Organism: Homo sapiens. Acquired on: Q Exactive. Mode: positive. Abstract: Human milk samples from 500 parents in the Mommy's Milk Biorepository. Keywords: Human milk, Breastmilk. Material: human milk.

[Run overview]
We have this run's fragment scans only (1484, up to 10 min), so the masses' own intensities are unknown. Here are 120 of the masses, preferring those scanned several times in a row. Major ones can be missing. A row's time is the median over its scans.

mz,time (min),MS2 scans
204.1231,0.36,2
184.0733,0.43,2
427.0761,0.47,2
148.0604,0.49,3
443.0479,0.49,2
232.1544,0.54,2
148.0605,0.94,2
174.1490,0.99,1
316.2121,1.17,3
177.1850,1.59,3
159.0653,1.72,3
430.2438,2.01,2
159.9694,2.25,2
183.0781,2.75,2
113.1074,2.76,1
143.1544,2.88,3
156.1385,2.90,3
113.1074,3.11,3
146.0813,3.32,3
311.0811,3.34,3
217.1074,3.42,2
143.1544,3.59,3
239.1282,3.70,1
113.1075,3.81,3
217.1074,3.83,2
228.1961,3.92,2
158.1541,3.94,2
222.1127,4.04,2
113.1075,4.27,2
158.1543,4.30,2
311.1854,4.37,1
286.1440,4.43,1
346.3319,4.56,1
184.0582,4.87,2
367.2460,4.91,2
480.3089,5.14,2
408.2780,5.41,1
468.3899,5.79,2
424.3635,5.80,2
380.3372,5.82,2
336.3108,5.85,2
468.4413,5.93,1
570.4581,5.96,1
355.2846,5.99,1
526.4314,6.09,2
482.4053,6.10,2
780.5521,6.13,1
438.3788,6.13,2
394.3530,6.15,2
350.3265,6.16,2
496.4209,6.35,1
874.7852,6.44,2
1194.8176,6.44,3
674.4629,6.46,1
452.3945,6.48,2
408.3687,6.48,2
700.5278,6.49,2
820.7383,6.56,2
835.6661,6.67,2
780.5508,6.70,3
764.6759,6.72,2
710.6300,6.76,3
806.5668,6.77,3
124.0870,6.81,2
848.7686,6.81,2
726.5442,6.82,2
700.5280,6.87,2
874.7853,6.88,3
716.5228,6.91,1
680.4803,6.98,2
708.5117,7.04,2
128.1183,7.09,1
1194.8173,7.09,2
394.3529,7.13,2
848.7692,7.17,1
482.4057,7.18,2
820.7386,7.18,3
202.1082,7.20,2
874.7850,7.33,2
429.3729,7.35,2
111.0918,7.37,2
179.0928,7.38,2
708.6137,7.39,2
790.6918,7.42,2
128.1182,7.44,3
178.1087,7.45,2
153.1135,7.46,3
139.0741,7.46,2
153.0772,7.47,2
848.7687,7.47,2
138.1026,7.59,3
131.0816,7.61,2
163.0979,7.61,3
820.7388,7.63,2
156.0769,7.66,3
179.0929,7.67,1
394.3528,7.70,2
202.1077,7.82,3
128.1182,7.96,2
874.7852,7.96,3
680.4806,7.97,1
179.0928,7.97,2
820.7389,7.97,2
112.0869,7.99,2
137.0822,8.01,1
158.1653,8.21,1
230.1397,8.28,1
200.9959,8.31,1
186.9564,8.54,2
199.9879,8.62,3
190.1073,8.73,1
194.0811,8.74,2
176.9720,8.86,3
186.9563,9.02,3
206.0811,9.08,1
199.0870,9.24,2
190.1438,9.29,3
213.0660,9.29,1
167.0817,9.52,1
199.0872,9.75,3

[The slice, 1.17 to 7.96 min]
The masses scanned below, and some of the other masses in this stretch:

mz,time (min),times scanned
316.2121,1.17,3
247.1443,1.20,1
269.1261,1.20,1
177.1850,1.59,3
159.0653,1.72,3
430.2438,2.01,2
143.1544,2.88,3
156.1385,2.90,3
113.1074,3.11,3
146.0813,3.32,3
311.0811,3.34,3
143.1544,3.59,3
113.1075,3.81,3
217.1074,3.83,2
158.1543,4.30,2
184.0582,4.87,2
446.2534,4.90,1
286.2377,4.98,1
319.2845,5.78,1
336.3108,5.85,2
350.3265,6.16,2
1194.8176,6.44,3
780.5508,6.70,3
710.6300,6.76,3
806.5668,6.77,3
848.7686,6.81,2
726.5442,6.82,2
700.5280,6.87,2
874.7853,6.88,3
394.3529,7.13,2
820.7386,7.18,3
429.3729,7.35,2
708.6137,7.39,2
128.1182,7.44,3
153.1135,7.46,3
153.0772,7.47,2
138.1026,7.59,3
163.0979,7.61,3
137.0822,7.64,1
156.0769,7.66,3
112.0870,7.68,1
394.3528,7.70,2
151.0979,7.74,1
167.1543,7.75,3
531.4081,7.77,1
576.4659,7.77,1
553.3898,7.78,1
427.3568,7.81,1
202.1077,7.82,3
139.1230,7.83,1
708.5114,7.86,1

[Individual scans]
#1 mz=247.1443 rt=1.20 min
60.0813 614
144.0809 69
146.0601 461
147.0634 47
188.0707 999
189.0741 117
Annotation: Hypaphorine, C14H18N2O2, [M+H]+, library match (level 2). SMILES C[N+](C)(C)C(Cc1c[nH]c2ccccc12)C(=O)[O-]. Belongs to Carboxylic acids and derivatives.
Peaks: 188.0707: C11H10NO2+; 146.0601: C9H8NO+; 144.0809: C10H10N+; 60.0813: C3H10N+ protonated trimethylamine

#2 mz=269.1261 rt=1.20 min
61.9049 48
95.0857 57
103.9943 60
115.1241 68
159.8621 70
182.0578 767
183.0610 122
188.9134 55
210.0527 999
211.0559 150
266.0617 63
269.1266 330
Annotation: Comes out with scan 1, and together they fit one molecule, C14H18N2O2, as [M+H]+ there and [M+Na]+ here. The ion is then C14H18N2NaO2+.
Peaks: 269.1266: C14H18N2NaO2+ precursor; 210.0527: C11H9NNaO2+; 182.0578: C10H9NNaO+; 115.1241: C6H15N2+; 95.0857: C7H11+

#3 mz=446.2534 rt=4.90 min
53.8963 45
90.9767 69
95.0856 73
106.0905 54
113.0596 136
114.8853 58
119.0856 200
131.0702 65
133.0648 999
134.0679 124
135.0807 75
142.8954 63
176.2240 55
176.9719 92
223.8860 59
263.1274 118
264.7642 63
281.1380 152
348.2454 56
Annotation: Likely formula C25H32O6 ([M+NH4]+, ion C25H36NO6+). A better scan would help confirm this. (p = 0.89).
Peaks: 281.1380: C15H21O5+; 263.1274: C15H19O4+; 135.0807: C9H11O+; 133.0648: C9H9O+; 131.0702: C6H11O3+; 119.0856: C9H11+; 113.0596: C6H9O2+; 95.0856: C7H11+
Chance of each structure for C25H32O6 [M+NH4]+: Cc1ccc(C2OC3COC(c4ccc(C(C)C)cc4)OC3C(C(O)CO)O2)cc1C (17%); Cc1ccc(C2OCC3OC(c4ccc(C(C)C)cc4)OC(C(O)CO)C3O2)cc1C (9%); Cc1ccc(C2OC(C(O)CO)C3OC(c4ccc(C)c(C)c4)OC(C)C3O2)cc1C (4%); not listed (70%)

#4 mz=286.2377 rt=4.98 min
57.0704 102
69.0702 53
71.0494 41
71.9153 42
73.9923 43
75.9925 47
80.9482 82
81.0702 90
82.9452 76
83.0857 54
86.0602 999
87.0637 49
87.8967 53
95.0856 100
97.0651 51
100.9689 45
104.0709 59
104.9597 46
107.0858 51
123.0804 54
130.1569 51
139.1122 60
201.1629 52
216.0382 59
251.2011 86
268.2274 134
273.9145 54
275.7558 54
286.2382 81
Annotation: Likely formula C16H31NO3 ([M+H]+, ion C16H32NO3+). (p = 0.77).
Peaks: 286.2382: C16H32NO3+ precursor; 268.2274: C16H30NO2+; 251.2011: C16H27O2+; 139.1122: C9H15O+; 123.0804: C8H11O+; 107.0858: C8H11+; 104.0709: C4H10NO2+; 97.0651: C6H9O+; 95.0856: C7H11+; 86.0602: C4H8NO+; 83.0857: C6H11+; 81.0702: C6H9+; 71.0494: C4H7O+; 69.0702: C5H9+; 57.0704: C4H9+

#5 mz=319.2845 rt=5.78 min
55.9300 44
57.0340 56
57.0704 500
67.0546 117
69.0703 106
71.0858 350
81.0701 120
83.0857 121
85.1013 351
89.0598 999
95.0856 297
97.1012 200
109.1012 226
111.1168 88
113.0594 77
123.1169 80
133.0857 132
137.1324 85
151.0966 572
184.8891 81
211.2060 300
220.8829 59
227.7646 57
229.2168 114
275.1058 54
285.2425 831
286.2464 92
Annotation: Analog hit: MG 14:0 | [M+H]+ | delta +16.0313 | +CH4. (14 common, 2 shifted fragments) That gives C18H38O4 ([M+H]+). The formula is firmer than the structure.
Peaks: 285.2425: C17H33O3+; 229.2168: C14H29O2+; 137.1324: C10H17+; 123.1169: C9H15+; 111.1168: C8H15+; 109.1012: C8H13+; 97.1012: C7H13+; 95.0856: C7H11+; 85.1013: C6H13+; 83.0857: C6H11+; 81.0701: C6H9+; 71.0858: C5H11+; 69.0703: C5H9+; 67.0546: C5H7+; 57.0704: C4H9+; 57.0340: C3H5O+

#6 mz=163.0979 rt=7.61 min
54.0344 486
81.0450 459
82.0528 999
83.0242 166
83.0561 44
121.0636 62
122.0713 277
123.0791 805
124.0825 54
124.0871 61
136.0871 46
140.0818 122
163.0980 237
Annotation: Ion formula C8H11N4+; adduct and structure open. (p = 1.00).
Peaks: 163.0980: C8H11N4+ precursor; 136.0871: C7H10N3+; 124.0871: C6H10N3+; 123.0791: C6H9N3+•; 122.0713: C6H8N3+; 81.0450: C4H5N2+; 54.0344: C3H4N+

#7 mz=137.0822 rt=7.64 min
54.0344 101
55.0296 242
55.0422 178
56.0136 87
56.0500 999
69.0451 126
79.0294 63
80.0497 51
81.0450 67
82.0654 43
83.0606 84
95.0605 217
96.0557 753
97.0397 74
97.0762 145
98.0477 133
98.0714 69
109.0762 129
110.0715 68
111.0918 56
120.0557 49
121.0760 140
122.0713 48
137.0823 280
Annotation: Ion formula C6H9N4+; adduct and structure open. (p = 0.96).
Peaks: 137.0823: C6H9N4+ precursor; 120.0557: C6H6N3+; 110.0715: C5H8N3+; 98.0714: C4H8N3+; 97.0762: C5H9N2+; 96.0557: C4H6N3+; 95.0605: C5H7N2+; 83.0606: C4H7N2+; 82.0654: C5H8N+; 81.0450: C4H5N2+; 80.0497: C5H6N+; 79.0294: C4H3N2+; 69.0451: C3H5N2+; 56.0500: C3H6N+; 55.0296: C2H3N2+; 54.0344: C3H4N+

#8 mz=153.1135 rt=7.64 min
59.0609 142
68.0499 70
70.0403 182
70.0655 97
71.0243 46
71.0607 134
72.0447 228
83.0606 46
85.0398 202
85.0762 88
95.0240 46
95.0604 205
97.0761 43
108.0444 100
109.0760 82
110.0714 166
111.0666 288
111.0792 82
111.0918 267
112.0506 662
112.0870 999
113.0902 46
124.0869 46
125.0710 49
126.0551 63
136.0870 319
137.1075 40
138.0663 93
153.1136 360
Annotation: Ion formula C7H13N4+; adduct and structure open. (p = 0.99).
Peaks: 153.1136: C7H13N4+ precursor; 136.0870: C7H10N3+; 124.0869: C6H10N3+; 112.0870: C5H10N3+; 111.0918: C6H11N2+; 111.0666: C4H7N4+; 110.0714: C5H8N3+; 109.0760: C6H9N2+; 97.0761: C5H9N2+; 95.0604: C5H7N2+; 85.0762: C4H9N2+; 83.0606: C4H7N2+; 71.0607: C3H7N2+; 70.0655: C4H8N+; 68.0499: C4H6N+; 59.0609: C2H7N2+

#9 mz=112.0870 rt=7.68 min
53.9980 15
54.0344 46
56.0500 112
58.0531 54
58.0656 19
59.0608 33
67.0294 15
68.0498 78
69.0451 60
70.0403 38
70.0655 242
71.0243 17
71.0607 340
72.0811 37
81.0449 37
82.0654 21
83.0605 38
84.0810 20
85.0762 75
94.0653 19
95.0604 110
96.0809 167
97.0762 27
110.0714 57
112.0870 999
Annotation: Ion formula C5H10N3+; adduct and structure open. (p = 1.00).
Peaks: 112.0870: C5H10N3+ precursor; 95.0604: C5H7N2+; 85.0762: C4H9N2+; 83.0605: C4H7N2+; 81.0449: C4H5N2+; 72.0811: C4H10N+; 71.0607: C3H7N2+; 70.0655: C4H8N+; 69.0451: C3H5N2+; 68.0498: C4H6N+; 67.0294: C3H3N2+; 59.0608: C2H7N2+; 58.0656: C3H8N+; 56.0500: C3H6N+; 54.0344: C3H4N+

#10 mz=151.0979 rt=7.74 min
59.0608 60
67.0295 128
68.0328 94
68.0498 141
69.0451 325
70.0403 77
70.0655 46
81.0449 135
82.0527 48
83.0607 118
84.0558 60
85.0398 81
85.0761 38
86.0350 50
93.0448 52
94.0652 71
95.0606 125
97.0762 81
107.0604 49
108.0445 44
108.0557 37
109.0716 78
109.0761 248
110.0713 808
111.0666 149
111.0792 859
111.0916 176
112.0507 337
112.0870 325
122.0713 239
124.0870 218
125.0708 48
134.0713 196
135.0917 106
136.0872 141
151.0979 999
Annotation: Ion formula C7H11N4+; adduct and structure open. (p = 0.99).
Peaks: 151.0979: C7H11N4+ precursor; 134.0713: C7H8N3+; 124.0870: C6H10N3+; 122.0713: C6H8N3+; 112.0870: C5H10N3+; 111.0916: C6H11N2+; 111.0666: C4H7N4+; 110.0713: C5H8N3+; 109.0761: C6H9N2+; 108.0557: C5H6N3+; 107.0604: C6H7N2+; 97.0762: C5H9N2+; 95.0606: C5H7N2+; 94.0652: C6H8N+; 93.0448: C5H5N2+; 85.0761: C4H9N2+; 84.0558: C3H6N3+; 83.0607: C4H7N2+; 81.0449: C4H5N2+; 70.0655: C4H8N+; 69.0451: C3H5N2+; 68.0498: C4H6N+; 67.0295: C3H3N2+; 59.0608: C2H7N2+

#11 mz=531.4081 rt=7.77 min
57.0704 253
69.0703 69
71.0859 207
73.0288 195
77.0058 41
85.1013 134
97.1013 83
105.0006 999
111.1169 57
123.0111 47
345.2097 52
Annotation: C30H58O5S, [M+H]+: C(CCC)CC(O)CCCCCCOC(=O)CCSCCC(=O)OCCCCCCCCCCCC or an isomer (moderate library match). Branching and double-bond position are not determined by this spectrum. Class: Carboxylic acids and derivatives.
Peaks: 345.2097: C18H33O4S+; 123.0111: C3H7O3S+; 111.1169: C8H15+; 105.0006: C3H5O2S+; 97.1013: C7H13+; 85.1013: C6H13+; 77.0058: C2H5OS+; 73.0288: C3H5O2+; 71.0859: C5H11+

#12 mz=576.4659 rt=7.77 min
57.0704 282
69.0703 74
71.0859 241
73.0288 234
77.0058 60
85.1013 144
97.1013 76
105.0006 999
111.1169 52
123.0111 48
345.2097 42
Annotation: Likely formula C32H62O5S ([M+NH4]+, ion C32H66NO5S+). (p = 0.91). Likely class: Carboxylic acids and derivatives.
Peaks: 123.0111: C3H7O3S+; 111.1169: C8H15+; 105.0006: C3H5O2S+; 97.1013: C7H13+; 85.1013: C6H13+; 77.0058: C2H5OS+; 73.0288: C3H5O2+; 71.0859: C5H11+; 69.0703: C5H9+; 57.0704: C4H9+
Chance of each structure for C32H62O5S [M+NH4]+: CCCCCCCCCCCCCCOC(=O)CCS(=O)CCC(=O)OCCCCCCCCCCCC (in silico) (20%); not listed (80%)

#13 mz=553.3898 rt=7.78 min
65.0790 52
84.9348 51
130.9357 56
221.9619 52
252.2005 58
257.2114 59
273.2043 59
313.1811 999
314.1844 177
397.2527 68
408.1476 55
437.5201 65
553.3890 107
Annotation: Elutes with scan 11, and together they fit one molecule, C30H58O5S, as [M+H]+ there and [M+Na]+ here. So this ion is probably C30H58NaO5S+.
Peaks: 553.3890: C30H58NaO5S+ precursor; 313.1811: C15H30NaO3S+; 257.2114: C15H29O3+
Chance of each structure for C30H58O5S [M+Na]+: Didodecyl 3,3'-sulphinylbispropionate, CCCCCCCCCCCCOC(=O)CC[S+]([O-])CCC(=O)OCCCCCCCCCCCC (37%); not listed (63%)

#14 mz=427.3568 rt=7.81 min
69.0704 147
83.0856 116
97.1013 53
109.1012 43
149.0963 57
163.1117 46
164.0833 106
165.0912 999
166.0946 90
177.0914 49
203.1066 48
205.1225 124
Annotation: Likely formula C29H46O2 ([M+H]+, ion C29H47O2+). (p = 0.83). Likely class: Prenol lipids.
Peaks: 205.1225: C13H17O2+; 203.1066: C13H15O2+; 177.0914: C11H13O2+; 165.0912: C10H13O2+; 164.0833: C10H12O2+•; 163.1117: C11H15O+; 149.0963: C10H13O+; 109.1012: C8H13+; 97.1013: C7H13+; 83.0856: C6H11+; 69.0704: C5H9+
Chance of each structure for C29H46O2 [M+H]+: CC(C)=CCCC(C)=CCCC(C)CCCC1(C)CCc2c(C)c(O)c(C)c(C)c2O1 (49%); not listed (51%)

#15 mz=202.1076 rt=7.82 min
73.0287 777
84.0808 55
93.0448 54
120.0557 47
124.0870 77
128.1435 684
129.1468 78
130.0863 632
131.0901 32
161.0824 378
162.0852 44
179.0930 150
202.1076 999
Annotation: Ion formula C9H16NO4+; adduct and structure open. A better scan would help confirm this. (p = 0.98).
Peaks: 202.1076: C9H16NO4+ precursor; 130.0863: C6H12NO2+; 84.0808: C5H10N+; 73.0287: C3H5O2+

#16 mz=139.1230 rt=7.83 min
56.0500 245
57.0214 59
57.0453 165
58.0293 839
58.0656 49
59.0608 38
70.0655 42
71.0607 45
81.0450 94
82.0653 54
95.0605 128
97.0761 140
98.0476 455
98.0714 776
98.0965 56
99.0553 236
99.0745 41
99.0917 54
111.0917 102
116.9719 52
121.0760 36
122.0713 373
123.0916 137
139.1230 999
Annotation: Best ion formula, uncertain: C8H15N2+. The call may need more than this one scan. Much of the strong signal is not assigned to this ion.

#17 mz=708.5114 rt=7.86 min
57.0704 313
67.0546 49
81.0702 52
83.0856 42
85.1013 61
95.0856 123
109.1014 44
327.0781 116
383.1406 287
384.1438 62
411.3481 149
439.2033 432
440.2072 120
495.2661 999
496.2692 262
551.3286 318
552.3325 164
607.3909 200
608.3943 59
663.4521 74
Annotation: Low-mass fragments fit 95.0856 C7H11+, 85.1013 C6H13+, 81.0702 C6H9+. No confident formula. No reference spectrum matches.

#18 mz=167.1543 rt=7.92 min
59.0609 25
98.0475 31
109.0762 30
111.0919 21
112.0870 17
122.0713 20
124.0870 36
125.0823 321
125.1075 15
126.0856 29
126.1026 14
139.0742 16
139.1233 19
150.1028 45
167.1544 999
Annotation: Best ion formula, uncertain: C10H19N2+. This ion alone may not settle the call.

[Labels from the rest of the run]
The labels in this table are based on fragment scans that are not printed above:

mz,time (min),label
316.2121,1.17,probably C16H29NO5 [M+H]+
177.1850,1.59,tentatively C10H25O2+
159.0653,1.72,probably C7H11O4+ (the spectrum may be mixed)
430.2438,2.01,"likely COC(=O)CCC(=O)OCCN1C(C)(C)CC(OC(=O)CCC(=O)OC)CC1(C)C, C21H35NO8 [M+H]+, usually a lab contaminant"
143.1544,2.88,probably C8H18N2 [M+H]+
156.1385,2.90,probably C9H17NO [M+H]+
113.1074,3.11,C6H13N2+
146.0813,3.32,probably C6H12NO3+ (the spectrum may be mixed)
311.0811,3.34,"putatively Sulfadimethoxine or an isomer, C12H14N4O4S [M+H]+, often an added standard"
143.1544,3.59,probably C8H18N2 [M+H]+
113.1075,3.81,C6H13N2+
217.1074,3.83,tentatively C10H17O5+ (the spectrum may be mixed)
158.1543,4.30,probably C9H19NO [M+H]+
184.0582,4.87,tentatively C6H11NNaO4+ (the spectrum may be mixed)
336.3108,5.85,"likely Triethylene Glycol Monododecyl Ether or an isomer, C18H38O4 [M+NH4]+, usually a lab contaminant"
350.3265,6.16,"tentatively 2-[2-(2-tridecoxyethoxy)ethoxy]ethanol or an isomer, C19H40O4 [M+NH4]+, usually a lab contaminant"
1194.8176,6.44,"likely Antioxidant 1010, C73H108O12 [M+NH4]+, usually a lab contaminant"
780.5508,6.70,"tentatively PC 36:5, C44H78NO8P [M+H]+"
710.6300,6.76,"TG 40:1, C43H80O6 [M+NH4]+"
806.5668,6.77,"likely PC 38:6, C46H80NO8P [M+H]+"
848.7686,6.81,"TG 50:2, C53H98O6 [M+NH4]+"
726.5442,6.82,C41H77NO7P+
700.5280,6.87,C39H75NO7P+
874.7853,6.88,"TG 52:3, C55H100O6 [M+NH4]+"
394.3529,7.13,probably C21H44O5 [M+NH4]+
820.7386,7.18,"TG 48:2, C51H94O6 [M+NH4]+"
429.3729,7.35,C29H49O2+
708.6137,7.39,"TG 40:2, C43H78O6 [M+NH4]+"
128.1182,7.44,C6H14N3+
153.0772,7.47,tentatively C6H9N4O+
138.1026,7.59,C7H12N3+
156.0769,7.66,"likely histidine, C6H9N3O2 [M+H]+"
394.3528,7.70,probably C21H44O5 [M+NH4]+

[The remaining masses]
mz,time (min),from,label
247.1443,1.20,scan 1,"putatively Hypaphorine, C14H18N2O2 [M+H]+"
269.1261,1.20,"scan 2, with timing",probably [M+Na]+ of the molecule that gives 247.1443 (putatively Hypaphorine)
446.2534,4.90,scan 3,probably C25H32O6 [M+NH4]+
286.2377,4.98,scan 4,probably C16H31NO3 [M+H]+
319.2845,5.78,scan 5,probably C18H38O4 [M+H]+
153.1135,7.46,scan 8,C7H13N4+
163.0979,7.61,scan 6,C8H11N4+
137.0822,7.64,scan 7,C6H9N4+
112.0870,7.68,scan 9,C5H10N3+
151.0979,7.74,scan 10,C7H11N4+
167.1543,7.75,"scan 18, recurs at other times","tentatively C10H19N2+ (perhaps background, or a peak's tail)"
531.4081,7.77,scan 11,"tentatively CCCCCCCCCCCCOC(=O)CCSCCC(=O)OCCCCCCC(O)CCCCC or an isomer, C30H58O5S [M+H]+, usually a lab contaminant"
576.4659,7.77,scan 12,probably C32H62O5S [M+NH4]+
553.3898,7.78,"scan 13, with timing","probably [M+Na]+ of the molecule that gives 531.4081 (tentatively CCCCCCCCCCCCOC(=O)CCSCCC(=O)OCCCCCCC(O)CCCCC or an isomer), usually a lab contaminant"
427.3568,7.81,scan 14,probably C29H46O2 [M+H]+
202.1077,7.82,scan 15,probably C9H16NO4+
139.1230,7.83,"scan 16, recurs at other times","tentatively C8H15N2+ (the spectrum may be mixed) (perhaps background, or a peak's tail)"
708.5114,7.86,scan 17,unknown

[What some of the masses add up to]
- At 1.20 min, 2 masses probably come from one molecule, putatively Hypaphorine (C14H18N2O2): 247.1443 [M+H]+ and 269.1261 [M+Na]+.
- At 7.77 min, 2 masses probably come from one molecule, tentatively CCCCCCCCCCCCOC(=O)CCSCCC(=O)OCCCCCCC(O)CCCCC or an isomer (C30H58O5S), usually a lab contaminant: 531.4081 [M+H]+ and 553.3898 [M+Na]+.